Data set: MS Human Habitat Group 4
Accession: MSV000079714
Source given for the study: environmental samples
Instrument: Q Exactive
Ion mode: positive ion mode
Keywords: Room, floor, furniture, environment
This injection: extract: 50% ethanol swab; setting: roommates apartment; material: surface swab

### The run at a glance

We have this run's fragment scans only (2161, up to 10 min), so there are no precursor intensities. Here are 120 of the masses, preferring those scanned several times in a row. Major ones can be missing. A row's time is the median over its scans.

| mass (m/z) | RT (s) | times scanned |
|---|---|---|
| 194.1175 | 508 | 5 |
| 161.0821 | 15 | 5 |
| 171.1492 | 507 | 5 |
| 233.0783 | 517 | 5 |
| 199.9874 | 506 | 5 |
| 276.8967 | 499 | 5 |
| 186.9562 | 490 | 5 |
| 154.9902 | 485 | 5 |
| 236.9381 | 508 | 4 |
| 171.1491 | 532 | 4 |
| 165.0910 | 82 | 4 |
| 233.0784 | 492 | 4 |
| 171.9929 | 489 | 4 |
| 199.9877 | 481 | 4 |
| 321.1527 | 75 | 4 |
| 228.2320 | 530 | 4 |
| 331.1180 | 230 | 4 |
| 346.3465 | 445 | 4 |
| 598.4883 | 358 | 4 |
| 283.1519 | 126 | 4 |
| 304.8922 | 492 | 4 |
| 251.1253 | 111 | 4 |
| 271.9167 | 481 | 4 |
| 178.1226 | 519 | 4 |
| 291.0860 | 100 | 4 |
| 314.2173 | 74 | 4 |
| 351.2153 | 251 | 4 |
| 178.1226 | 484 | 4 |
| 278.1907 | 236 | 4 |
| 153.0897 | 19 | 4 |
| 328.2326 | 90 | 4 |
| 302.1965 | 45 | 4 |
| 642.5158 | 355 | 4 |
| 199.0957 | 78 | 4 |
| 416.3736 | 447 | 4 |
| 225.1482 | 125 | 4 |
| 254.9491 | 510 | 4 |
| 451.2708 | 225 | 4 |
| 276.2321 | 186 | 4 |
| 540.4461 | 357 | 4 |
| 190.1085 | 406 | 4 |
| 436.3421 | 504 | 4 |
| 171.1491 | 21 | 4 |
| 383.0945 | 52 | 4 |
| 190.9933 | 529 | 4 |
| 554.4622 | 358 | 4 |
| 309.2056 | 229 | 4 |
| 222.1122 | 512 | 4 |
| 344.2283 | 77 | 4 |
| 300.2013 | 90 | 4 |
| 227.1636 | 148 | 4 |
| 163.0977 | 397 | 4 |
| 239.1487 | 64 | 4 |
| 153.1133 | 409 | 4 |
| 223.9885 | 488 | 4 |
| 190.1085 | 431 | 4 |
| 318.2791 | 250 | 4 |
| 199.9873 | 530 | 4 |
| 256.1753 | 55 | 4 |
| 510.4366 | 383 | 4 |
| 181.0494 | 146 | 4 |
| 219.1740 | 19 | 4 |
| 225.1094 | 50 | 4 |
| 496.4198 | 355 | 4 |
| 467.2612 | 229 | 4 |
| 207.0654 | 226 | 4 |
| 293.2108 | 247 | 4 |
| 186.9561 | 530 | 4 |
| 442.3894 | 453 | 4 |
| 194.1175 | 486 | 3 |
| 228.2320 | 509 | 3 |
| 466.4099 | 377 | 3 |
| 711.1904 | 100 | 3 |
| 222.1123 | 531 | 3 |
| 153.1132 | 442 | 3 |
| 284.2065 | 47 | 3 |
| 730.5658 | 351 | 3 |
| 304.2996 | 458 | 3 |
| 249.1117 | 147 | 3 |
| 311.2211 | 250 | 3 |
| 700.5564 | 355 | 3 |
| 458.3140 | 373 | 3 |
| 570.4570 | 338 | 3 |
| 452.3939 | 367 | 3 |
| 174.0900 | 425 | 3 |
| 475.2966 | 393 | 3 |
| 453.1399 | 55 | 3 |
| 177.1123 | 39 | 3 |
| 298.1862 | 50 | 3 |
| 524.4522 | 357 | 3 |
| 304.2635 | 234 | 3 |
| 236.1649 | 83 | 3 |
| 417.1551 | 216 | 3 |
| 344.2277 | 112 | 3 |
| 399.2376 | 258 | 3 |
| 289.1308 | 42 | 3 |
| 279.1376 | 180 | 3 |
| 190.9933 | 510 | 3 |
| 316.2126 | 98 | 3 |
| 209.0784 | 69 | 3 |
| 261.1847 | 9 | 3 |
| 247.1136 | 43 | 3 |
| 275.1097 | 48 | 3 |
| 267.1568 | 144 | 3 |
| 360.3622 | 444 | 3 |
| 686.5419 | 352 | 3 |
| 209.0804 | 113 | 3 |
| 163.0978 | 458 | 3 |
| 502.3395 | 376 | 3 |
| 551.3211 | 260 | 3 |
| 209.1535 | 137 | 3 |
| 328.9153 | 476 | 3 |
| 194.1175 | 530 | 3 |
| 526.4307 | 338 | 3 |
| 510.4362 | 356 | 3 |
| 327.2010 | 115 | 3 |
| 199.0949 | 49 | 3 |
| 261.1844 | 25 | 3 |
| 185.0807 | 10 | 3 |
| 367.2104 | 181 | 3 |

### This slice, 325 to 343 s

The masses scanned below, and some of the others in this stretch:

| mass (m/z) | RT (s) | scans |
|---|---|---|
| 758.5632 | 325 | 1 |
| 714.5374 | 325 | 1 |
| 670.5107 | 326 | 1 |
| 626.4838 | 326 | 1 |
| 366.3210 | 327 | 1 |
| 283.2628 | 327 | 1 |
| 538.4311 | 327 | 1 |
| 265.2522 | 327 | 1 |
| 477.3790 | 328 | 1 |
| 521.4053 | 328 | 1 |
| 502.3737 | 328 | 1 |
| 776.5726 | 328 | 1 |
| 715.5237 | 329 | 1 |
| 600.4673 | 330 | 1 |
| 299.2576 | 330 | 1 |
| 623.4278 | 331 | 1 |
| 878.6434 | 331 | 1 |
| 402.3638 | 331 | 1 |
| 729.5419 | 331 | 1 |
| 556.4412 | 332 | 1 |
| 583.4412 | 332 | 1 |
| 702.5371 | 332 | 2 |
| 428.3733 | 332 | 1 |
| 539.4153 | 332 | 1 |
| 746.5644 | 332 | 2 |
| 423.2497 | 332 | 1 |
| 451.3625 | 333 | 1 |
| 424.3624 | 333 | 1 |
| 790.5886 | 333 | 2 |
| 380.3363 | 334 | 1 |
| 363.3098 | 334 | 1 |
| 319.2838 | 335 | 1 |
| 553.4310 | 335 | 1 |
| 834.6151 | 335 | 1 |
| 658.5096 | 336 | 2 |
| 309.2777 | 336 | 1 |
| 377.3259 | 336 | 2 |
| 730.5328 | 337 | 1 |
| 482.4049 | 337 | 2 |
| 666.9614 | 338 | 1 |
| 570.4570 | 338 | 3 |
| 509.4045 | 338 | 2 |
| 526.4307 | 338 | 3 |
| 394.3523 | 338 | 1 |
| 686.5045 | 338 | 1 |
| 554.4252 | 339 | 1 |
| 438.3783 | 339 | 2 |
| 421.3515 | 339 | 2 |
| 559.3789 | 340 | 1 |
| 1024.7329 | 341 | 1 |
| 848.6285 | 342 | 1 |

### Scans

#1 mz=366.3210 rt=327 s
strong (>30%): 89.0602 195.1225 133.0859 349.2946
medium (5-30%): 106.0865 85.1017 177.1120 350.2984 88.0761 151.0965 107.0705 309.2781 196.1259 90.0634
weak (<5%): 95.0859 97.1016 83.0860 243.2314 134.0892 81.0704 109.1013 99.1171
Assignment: Ion formula C19H44NO5+; adduct and structure open. Likely class: Organooxygen compounds.
Assigned peaks:
- 85.1017 C6H13+
- 95.0859 C7H11+
- 107.0705 C4H11O3+
- 151.0965 C6H15O4+
- 195.1225 C8H19O5+ (C11H25N lost)
- 349.2946 C19H41O5+ (NH3 lost)

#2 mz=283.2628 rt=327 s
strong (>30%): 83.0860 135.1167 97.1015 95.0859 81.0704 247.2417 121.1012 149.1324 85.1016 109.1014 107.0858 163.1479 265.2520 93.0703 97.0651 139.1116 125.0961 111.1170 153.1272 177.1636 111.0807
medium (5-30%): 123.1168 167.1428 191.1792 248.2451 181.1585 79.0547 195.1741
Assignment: Ion formula C18H35O2+; adduct and structure open. May be an in-source fragment.
Assigned peaks:
- 79.0547 C6H7+
- 81.0704 C6H9+
- 83.0860 C6H11+
- 85.1016 C6H13+ (C12H22O2 lost)
- 93.0703 C7H9+
- 95.0859 C7H11+ (C11H24O2 lost)
- 97.0651 C6H9O+ (C12H26O lost)
- 97.1015 C7H13+ (C11H22O2 lost)
- 107.0858 C8H11+
- 109.1014 C8H13+ (C10H22O2 lost)
- 111.0807 C7H11O+ (C11H24O lost)
- 111.1170 C8H15+ (C10H20O2 lost)
- 121.1012 C9H13+
- 123.1168 C9H15+ (C9H20O2 lost)
- 125.0961 C8H13O+ (C10H22O lost)
- 135.1167 C10H15+
- 139.1116 C9H15O+ (C9H20O lost)
- 149.1324 C11H17+
- 153.1272 C10H17O+ (C8H18O lost)
- 167.1428 C11H19O+ (C7H16O lost)
- 181.1585 C12H21O+ (C6H14O lost)
- 195.1741 C13H23O+ (C5H12O lost)
- 247.2417 C18H31+ (2 H2O lost)
- 265.2520 C18H33O+ (H2O lost)

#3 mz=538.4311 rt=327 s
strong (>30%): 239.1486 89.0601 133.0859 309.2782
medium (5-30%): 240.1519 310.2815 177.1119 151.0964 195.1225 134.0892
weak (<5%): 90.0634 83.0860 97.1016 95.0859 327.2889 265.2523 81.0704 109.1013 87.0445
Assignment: Likely formula C28H56O8 ([M+NH4]+, ion C28H60NO8+).
Assigned peaks:
- 151.0964 C6H15O4+
- 195.1225 C8H19O5+
- 239.1486 C10H23O6+

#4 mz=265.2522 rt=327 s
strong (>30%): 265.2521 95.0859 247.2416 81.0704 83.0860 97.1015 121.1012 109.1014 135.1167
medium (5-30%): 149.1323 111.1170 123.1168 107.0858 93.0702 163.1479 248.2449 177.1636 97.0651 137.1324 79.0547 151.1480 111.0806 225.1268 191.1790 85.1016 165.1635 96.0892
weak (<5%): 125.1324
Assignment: Ion formula C18H33O+; adduct and structure open.
Assigned peaks:
- 79.0547 C6H7+ (C12H26O lost)
- 81.0704 C6H9+ (C12H24O lost)
- 83.0860 C6H11+ (C12H22O lost)
- 85.1016 C6H13+ (C12H20O lost)
- 93.0702 C7H9+ (C11H24O lost)
- 95.0859 C7H11+ (C11H22O lost)
- 97.0651 C6H9O+ (C12H24 lost)
- 97.1015 C7H13+ (C11H20O lost)
- 107.0858 C8H11+ (C10H22O lost)
- 109.1014 C8H13+ (C10H20O lost)
- 111.0806 C7H11O+ (C11H22 lost)
- 111.1170 C8H15+ (C10H18O lost)
- 121.1012 C9H13+ (C9H20O lost)
- 123.1168 C9H15+ (C9H18O lost)
- 125.1324 C9H17+ (C9H16O lost)
- 135.1167 C10H15+ (C8H18O lost)
- 137.1324 C10H17+ (C8H16O lost)
- 149.1323 C11H17+ (C7H16O lost)
- 151.1480 C11H19+ (C7H14O lost)
- 163.1479 C12H19+ (C6H14O lost)
- 165.1635 C12H21+ (C6H12O lost)
- 177.1636 C13H21+ (C5H12O lost)
- 191.1790 C14H23+ (C4H10O lost)
- 247.2416 C18H31+ (H2O lost)
- 265.2521 C18H33O+ precursor

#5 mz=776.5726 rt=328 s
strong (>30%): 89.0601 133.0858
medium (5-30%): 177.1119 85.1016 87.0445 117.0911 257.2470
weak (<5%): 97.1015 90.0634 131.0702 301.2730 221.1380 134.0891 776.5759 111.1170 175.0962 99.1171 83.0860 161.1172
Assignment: Likely formula C38H78O14 ([M+NH4]+, ion C38H82NO14+). Likely class: Organooxygen compounds.
Assigned peaks:
- 85.1016 C6H13+
- 87.0445 C4H7O2+
- 89.0601 C4H9O2+
- 97.1015 C7H13+
- 117.0911 C6H13O2+
- 177.1119 C8H17O4+
- 257.2470 C16H33O2+
- 776.5759 C38H82NO14+ precursor

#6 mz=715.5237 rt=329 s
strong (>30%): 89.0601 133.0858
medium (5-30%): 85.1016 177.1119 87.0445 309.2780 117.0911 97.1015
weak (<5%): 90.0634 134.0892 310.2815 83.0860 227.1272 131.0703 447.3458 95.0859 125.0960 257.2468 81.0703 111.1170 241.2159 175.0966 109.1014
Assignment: Ion formula C36H75O13+; adduct and structure open. Likely class: Organooxygen compounds.
Assigned peaks:
- 85.1016 C6H13+
- 87.0445 C4H7O2+
- 89.0601 C4H9O2+
- 97.1015 C7H13+
- 117.0911 C6H13O2+
- 177.1119 C8H17O4+
- 309.2780 C20H37O2+

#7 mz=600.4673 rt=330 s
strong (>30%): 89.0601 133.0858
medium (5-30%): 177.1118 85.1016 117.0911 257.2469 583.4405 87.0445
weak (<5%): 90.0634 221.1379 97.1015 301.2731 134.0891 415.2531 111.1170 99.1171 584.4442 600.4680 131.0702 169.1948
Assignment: Likely formula C30H62O10 ([M+NH4]+, ion C30H66NO10+). Likely class: Organooxygen compounds.
Candidates for C30H62O10 [M+NH4]+, with the chance of each:
- CCCCCCCCCCOCC(C)OCC(C)OCCOCCOCCOCCOCCOCCOCCO (51%)
- Polidocanol, CCCCCCCCCCCCOCCOCCOCCOCCOCCOCCOCCOCCOCCO (3%)
- something else (46%)
Assigned peaks:
- 85.1016 C6H13+
- 87.0445 C4H7O2+
- 89.0601 C4H9O2+
- 97.1015 C7H13+
- 117.0911 C6H13O2+
- 177.1118 C8H17O4+
- 221.1379 C10H21O5+
- 257.2469 C16H33O2+
- 301.2731 C18H37O3+
- 583.4405 C30H63O10+ (NH3 lost)
- 600.4680 C30H66NO10+ precursor

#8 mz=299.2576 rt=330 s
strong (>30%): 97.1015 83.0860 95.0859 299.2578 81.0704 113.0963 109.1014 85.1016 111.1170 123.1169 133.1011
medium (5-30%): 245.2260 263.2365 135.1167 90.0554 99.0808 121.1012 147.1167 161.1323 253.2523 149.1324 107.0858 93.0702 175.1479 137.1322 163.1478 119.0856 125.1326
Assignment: Ion formula C18H35O3+; adduct and structure open.
Assigned peaks:
- 81.0704 C6H9+
- 83.0860 C6H11+
- 85.1016 C6H13+
- 93.0702 C7H9+
- 95.0859 C7H11+
- 97.1015 C7H13+
- 99.0808 C6H11O+
- 107.0858 C8H11+
- 109.1014 C8H13+ (C10H22O3 lost)
- 111.1170 C8H15+ (C10H20O3 lost)
- 113.0963 C7H13O+ (C11H22O2 lost)
- 119.0856 C9H11+
- 121.1012 C9H13+
- 123.1169 C9H15+ (C9H20O3 lost)
- 125.1326 C9H17+ (C9H18O3 lost)
- 135.1167 C10H15+
- 137.1322 C10H17+ (C8H18O3 lost)
- 147.1167 C11H15+
- 149.1324 C11H17+
- 161.1323 C12H17+
- 163.1478 C12H19+
- 245.2260 C18H29+ (3 H2O lost)
- 253.2523 C17H33O+ (CH2O2 lost)
- 263.2365 C18H31O+ (2 H2O lost)
- 299.2578 C18H35O3+ precursor

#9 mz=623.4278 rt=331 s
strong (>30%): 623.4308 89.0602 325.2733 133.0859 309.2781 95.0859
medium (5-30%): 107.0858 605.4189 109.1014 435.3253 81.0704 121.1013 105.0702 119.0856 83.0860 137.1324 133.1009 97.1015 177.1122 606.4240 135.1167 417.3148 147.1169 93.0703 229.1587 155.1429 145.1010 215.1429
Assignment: Ion formula C39H59O6+; adduct and structure open.
Assigned peaks:
- 81.0704 C6H9+
- 83.0860 C6H11+
- 93.0703 C7H9+
- 95.0859 C7H11+
- 97.1015 C7H13+
- 105.0702 C8H9+
- 107.0858 C8H11+
- 109.1014 C8H13+
- 119.0856 C9H11+
- 121.1013 C9H13+
- 135.1167 C10H15+
- 137.1324 C10H17+
- 145.1010 C11H13+
- 147.1169 C11H15+
- 155.1429 C10H19O+
- 215.1429 C15H19O+
- 229.1587 C16H21O+
- 309.2781 C20H37O2+
- 325.2733 C20H37O3+
- 417.3148 C30H41O+
- 435.3253 C30H43O2+ (C9H16O4 lost)
- 605.4189 C39H57O5+ (H2O lost)
- 623.4308 C39H59O6+ precursor

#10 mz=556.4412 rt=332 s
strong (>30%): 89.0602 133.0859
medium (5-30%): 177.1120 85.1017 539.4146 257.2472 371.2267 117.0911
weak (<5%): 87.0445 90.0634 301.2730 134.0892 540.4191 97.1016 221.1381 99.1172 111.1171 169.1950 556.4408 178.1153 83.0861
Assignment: [M+NH4]+ of C28H58O9; a weak lead is Octaethylene glycol monododecyl ether, CCCCCCCCCCCCOCCOCCOCCOCCOCCOCCOCCOCCO or something close to it. Likely class: Organooxygen compounds.
Assigned peaks:
- 85.1017 C6H13+
- 87.0445 C4H7O2+
- 89.0602 C4H9O2+
- 117.0911 C6H13O2+
- 177.1120 C8H17O4+
- 257.2472 C16H33O2+
- 301.2730 C18H37O3+
- 371.2267 C16H35O9+ (C12H27N lost)
- 539.4146 C28H59O9+ (NH3 lost)
- 556.4408 C28H62NO9+ precursor

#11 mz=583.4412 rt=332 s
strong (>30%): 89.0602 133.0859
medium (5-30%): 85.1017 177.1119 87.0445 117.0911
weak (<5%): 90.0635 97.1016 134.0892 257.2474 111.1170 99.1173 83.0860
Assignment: Comes out with scan 7, and together they fit one molecule, C30H62O10, as [M+NH4]+ there and [M+H]+ here. [M+H]+ of C30H62O10; probably Polidocanol, CCCCCCCCCCCCOCCOCCOCCOCCOCCOCCOCCOCCOCCO or a near isomer. Likely class: Organooxygen compounds.
Assigned peaks:
- 85.1017 C6H13+
- 87.0445 C4H7O2+
- 89.0602 C4H9O2+
- 117.0911 C6H13O2+
- 177.1119 C8H17O4+

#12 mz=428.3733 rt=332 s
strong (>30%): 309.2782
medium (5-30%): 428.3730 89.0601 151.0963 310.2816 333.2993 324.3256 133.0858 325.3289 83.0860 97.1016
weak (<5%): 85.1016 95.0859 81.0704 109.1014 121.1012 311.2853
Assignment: Ion formula C25H50NO4+; adduct and structure open.
Candidates for C25H50NO4 [M]+, with the chance of each:
- CCCCCCCCC=CCCCCCCCC(=O)OCC[N+](C)(CCO)CCO (29%)
- something else (71%)
Assigned peaks:
- 81.0704 C6H9+
- 83.0860 C6H11+
- 85.1016 C6H13+
- 95.0859 C7H11+
- 97.1016 C7H13+
- 151.0963 C6H15O4+
- 309.2782 C20H37O2+ (C5H13NO2 lost)
- 324.3256 C21H42NO+ (C4H8O3 lost)
- 333.2993 C19H41O4+ (C6H9N lost)
- 428.3730 C25H50NO4+ precursor

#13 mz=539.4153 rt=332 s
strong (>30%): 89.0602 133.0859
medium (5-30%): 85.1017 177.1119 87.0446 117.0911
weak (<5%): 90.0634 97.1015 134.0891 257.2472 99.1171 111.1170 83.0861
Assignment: Comes out with scan 10, and the two masses fit one molecule, C28H58O9, as [M+NH4]+ there and [M+H]+ here. So this ion is probably C28H59O9+.
Assigned peaks:
- 85.1017 C6H13+
- 87.0446 C4H7O2+
- 89.0602 C4H9O2+
- 117.0911 C6H13O2+
- 177.1119 C8H17O4+

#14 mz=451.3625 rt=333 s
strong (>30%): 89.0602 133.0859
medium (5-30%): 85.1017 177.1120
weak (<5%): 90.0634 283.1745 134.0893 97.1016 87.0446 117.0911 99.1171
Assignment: Ion formula C24H51O7+; adduct and structure open. Likely class: Organooxygen compounds.
Assigned peaks:
- 85.1017 C6H13+

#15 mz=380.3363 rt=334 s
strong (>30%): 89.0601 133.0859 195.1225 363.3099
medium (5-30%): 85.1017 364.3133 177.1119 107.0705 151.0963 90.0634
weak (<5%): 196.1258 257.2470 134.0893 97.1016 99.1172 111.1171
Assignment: [M+NH4]+ of C20H42O5; probably 3,6,9,12-Tetraoxatetracosan-1-ol, CCCCCCCCCCCCOCCOCCOCCOCCO or a near isomer. Likely class: Organooxygen compounds.
Assigned peaks:
- 85.1017 C6H13+
- 107.0705 C4H11O3+
- 151.0963 C6H15O4+
- 195.1225 C8H19O5+ (C12H27N lost)
- 363.3099 C20H43O5+ (NH3 lost)

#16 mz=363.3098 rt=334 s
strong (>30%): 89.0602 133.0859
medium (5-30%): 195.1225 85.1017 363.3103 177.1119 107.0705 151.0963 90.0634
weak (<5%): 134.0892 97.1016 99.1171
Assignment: Comes out with scan 15, and the two masses fit one molecule, C20H42O5, as [M+NH4]+ there and [M+H]+ here. That would make the ion C20H43O5+.
Assigned peaks:
- 85.1017 C6H13+
- 107.0705 C4H11O3+
- 151.0963 C6H15O4+
- 195.1225 C8H19O5+ (C12H24 lost)
- 363.3103 C20H43O5+ precursor

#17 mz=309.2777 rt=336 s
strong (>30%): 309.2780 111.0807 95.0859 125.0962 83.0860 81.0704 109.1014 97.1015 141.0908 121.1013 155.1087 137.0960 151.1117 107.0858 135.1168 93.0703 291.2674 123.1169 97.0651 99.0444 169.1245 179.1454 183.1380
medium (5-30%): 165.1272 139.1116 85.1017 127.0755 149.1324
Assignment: Ion formula C20H37O2+; adduct and structure open.
Assigned peaks:
- 81.0704 C6H9+
- 83.0860 C6H11+
- 85.1017 C6H13+
- 93.0703 C7H9+
- 95.0859 C7H11+
- 97.0651 C6H9O+
- 97.1015 C7H13+
- 99.0444 C5H7O2+
- 107.0858 C8H11+
- 109.1014 C8H13+
- 111.0807 C7H11O+ (C13H26O lost)
- 121.1013 C9H13+ (C11H24O2 lost)
- 123.1169 C9H15+ (C11H22O2 lost)
- 125.0962 C8H13O+ (C12H24O lost)
- 127.0755 C7H11O2+ (C13H26 lost)
- 135.1168 C10H15+ (C10H22O2 lost)
- 137.0960 C9H13O+ (C11H24O lost)
- 139.1116 C9H15O+ (C11H22O lost)
- 141.0908 C8H13O2+ (C12H24 lost)
- 149.1324 C11H17+ (C9H20O2 lost)
- 151.1117 C10H15O+ (C10H22O lost)
- 165.1272 C11H17O+ (C9H20O lost)
- 183.1380 C11H19O2+ (C9H18 lost)
- 309.2780 C20H37O2+ precursor

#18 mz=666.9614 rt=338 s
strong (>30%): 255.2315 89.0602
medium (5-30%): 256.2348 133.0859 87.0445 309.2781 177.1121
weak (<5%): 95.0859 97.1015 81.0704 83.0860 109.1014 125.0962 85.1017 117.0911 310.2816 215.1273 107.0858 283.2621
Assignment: Small ions: 89.0602 C4H9O2+, 87.0445 C4H7O2+. Often a marker: 89.0602 (polyethylene glycol unit); isomers are possible. No formula scored well. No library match.

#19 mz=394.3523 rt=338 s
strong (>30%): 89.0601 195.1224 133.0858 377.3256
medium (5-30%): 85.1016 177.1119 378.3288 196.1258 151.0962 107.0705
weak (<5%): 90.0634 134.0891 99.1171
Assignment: Likely formula C21H44O5 ([M+NH4]+, ion C21H48NO5+). Likely class: Organooxygen compounds.
Assigned peaks:
- 85.1016 C6H13+
- 107.0705 C4H11O3+
- 151.0962 C6H15O4+
- 195.1224 C8H19O5+ (C13H29N lost)
- 377.3256 C21H45O5+ (NH3 lost)

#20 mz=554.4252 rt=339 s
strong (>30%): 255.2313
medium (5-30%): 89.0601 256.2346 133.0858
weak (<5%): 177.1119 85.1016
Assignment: [M+NH4]+ of C28H56O9; probably CCCCCCCCCCCCCC(=O)OCCOCCOCCOCCOCCOCCOCCO or a near isomer. Likely class: Fatty Acyls.
Assigned peaks:
- 89.0601 C4H9O2+
- 255.2313 C16H31O2+

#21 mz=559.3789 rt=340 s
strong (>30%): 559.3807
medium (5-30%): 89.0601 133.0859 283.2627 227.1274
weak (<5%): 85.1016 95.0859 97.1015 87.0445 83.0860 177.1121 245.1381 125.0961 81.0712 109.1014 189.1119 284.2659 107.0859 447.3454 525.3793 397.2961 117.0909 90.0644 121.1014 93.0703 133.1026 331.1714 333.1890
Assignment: Appears at about the same time as scan 20, and together they fit one molecule, C28H56O9, as [M+NH4]+ there and [M+Na]+ here. Going by this scan only: Small ions: 125.0961 C8H13O+, 121.1014 C9H13+, 117.0909 C6H13O2+, 109.1014 C8H13+, 107.0859 C8H11+, 97.1015 C7H13+, 95.0859 C7H11+, 93.0703 C7H9+, 89.0601 C4H9O2+, 87.0445 C4H7O2+, 85.1016 C6H13+, 83.0860 C6H11+. Often a marker: 89.0601 (polyethylene glycol unit); isomers are possible. No formula scored well. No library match.

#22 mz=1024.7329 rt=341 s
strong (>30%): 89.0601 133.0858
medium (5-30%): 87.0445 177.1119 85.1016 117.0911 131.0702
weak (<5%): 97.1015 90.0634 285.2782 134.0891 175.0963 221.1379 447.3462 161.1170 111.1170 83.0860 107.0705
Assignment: [M+NH4]+ of C50H102O19; a weak lead is CCCCCCCCCCCCCCOCCOCCOCCOCCOCCOCCOCCOCCOCCOCCOCCOCCOCCOCCOCCOCCOCCOCCO or something close to it.
Candidates for C50H102O19 [M+NH4]+, with the chance of each:
- CCCCCCCCCCCCCCOCCOCCOCCOCCOCCOCCOCCOCCOCCOCCOCCOCCOCCOCCOCCOCCOCCOCCO (33%)
- something else (67%)
Assigned peaks:
- 85.1016 C6H13+
- 87.0445 C4H7O2+
- 89.0601 C4H9O2+
- 97.1015 C7H13+
- 117.0911 C6H13O2+
- 131.0702 C6H11O3+
- 177.1119 C8H17O4+

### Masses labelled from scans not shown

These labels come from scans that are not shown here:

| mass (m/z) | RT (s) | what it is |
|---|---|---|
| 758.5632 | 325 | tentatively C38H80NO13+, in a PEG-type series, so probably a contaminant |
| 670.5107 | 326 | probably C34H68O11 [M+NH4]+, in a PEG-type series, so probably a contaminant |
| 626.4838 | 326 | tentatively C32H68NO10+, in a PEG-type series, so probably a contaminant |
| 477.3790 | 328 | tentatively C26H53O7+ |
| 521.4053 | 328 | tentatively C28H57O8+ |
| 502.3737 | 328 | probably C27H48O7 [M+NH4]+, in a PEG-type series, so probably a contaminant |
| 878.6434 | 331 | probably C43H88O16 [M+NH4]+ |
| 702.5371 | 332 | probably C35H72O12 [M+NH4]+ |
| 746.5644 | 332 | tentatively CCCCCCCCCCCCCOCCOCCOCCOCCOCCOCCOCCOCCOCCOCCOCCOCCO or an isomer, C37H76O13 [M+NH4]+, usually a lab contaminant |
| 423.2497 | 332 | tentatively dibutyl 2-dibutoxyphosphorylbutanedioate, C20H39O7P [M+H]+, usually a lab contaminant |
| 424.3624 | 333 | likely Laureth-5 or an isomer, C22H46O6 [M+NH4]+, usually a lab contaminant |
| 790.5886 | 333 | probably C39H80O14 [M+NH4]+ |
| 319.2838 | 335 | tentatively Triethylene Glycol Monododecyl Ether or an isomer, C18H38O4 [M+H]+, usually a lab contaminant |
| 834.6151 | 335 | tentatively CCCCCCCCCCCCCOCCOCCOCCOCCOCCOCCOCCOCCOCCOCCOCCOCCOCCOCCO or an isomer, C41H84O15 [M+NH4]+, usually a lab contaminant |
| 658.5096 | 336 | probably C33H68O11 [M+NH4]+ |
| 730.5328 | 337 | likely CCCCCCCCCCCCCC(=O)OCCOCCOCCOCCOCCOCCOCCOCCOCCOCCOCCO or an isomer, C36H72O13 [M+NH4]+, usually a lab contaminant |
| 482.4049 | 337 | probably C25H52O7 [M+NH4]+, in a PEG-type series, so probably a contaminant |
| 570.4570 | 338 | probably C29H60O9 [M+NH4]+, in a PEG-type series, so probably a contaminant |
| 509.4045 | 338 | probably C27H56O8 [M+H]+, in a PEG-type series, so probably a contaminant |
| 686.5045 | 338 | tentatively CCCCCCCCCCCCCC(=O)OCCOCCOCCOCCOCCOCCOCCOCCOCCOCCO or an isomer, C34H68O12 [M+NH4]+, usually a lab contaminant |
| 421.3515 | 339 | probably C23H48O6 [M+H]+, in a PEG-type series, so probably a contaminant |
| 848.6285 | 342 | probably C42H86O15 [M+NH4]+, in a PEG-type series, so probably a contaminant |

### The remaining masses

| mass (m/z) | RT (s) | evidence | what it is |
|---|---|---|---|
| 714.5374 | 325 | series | probably an ethoxylated polymer, in a series 44.026 Da apart in neutral mass |
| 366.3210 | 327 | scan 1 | C19H44NO5+, in a PEG-type series, so probably a contaminant |
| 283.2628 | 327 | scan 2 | C18H35O2+ |
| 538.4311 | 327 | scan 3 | probably C28H56O8 [M+NH4]+, in a PEG-type series, so probably a contaminant |
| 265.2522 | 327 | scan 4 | C18H33O+ |
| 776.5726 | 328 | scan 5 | probably C38H78O14 [M+NH4]+, in a PEG-type series, so probably a contaminant |
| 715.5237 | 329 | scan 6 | C36H75O13+, in a PEG-type series, so probably a contaminant |
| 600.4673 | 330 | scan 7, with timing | probably [M+NH4]+ of the molecule that gives 583.4412 (likely Polidocanol or an isomer), usually a lab contaminant |
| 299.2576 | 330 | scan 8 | C18H35O3+ |
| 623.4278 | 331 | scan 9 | C39H59O6+ |
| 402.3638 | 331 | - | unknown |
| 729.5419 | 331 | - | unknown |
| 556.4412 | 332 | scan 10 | tentatively Octaethylene glycol monododecyl ether or an isomer, C28H58O9 [M+NH4]+, usually a lab contaminant |
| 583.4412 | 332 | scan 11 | likely Polidocanol or an isomer, C30H62O10 [M+H]+, usually a lab contaminant |
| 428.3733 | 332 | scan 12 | C25H50NO4+ |
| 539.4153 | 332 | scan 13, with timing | probably [M+H]+ of the molecule that gives 556.4412 (tentatively Octaethylene glycol monododecyl ether or an isomer), usually a lab contaminant |
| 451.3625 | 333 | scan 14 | C24H51O7+, in a PEG-type series, so probably a contaminant |
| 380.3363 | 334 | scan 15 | likely 3,6,9,12-Tetraoxatetracosan-1-ol or an isomer, C20H42O5 [M+NH4]+, usually a lab contaminant |
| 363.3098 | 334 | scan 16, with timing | probably [M+H]+ of the molecule that gives 380.3363 (likely 3,6,9,12-Tetraoxatetracosan-1-ol or an isomer), usually a lab contaminant |
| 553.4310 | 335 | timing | probably [M+H]+ of the molecule that gives 570.4570 (C29H60O9), in a PEG-type series, so probably a contaminant |
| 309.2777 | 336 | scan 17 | C20H37O2+ |
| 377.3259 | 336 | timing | probably [M+H]+ of the molecule that gives 394.3523 (C21H44O5), in a PEG-type series, so probably a contaminant |
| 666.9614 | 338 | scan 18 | unknown |
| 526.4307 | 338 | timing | probably [M+NH4]+ of the molecule that gives 509.4045 (C27H56O8), in a PEG-type series, so probably a contaminant |
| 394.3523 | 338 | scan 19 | probably C21H44O5 [M+NH4]+, in a PEG-type series, so probably a contaminant |
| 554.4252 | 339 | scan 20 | likely CCCCCCCCCCCCCC(=O)OCCOCCOCCOCCOCCOCCOCCO or an isomer, C28H56O9 [M+NH4]+, usually a lab contaminant |
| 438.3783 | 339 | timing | probably [M+NH4]+ of the molecule that gives 421.3515 (C23H48O6), in a PEG-type series, so probably a contaminant |
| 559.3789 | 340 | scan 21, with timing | probably [M+Na]+ of the molecule that gives 554.4252 (likely CCCCCCCCCCCCCC(=O)OCCOCCOCCOCCOCCOCCOCCO or an isomer), usually a lab contaminant |
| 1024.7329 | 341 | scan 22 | tentatively CCCCCCCCCCCCCCOCCOCCOCCOCCOCCOCCOCCOCCOCCOCCOCCOCCOCCOCCOCCOCCOCCOCCO or an isomer, C50H102O19 [M+NH4]+, usually a lab contaminant |

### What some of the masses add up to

- At 332 s, 2 masses probably come from one molecule, tentatively Octaethylene glycol monododecyl ether or an isomer (C28H58O9), usually a lab contaminant: 556.4412 [M+NH4]+ and 539.4153 [M+H]+.
- At 332 s, 2 masses probably come from one molecule, likely Polidocanol or an isomer (C30H62O10), usually a lab contaminant: 583.4412 [M+H]+ and 600.4673 [M+NH4]+.
- At 334 s, 2 masses probably come from one molecule, likely 3,6,9,12-Tetraoxatetracosan-1-ol or an isomer (C20H42O5), usually a lab contaminant: 380.3363 [M+NH4]+ and 363.3098 [M+H]+.
- At 338 s, 2 masses probably come from one molecule, C29H60O9, in a PEG-type series, so probably a contaminant: 570.4570 [M+NH4]+ and 553.4310 [M+H]+.
- At 338 s, 2 masses probably come from one molecule, C27H56O8, in a PEG-type series, so probably a contaminant: 509.4045 [M+H]+ and 526.4307 [M+NH4]+.
- At 338 s, 2 masses probably come from one molecule, C21H44O5, in a PEG-type series, so probably a contaminant: 394.3523 [M+NH4]+ and 377.3259 [M+H]+.
- At 339 s, 2 masses probably come from one molecule, likely CCCCCCCCCCCCCC(=O)OCCOCCOCCOCCOCCOCCOCCO or an isomer (C28H56O9), usually a lab contaminant: 554.4252 [M+NH4]+ and 559.3789 [M+Na]+.
- At 339 s, 2 masses probably come from one molecule, C23H48O6, in a PEG-type series, so probably a contaminant: 421.3515 [M+H]+ and 438.3783 [M+NH4]+.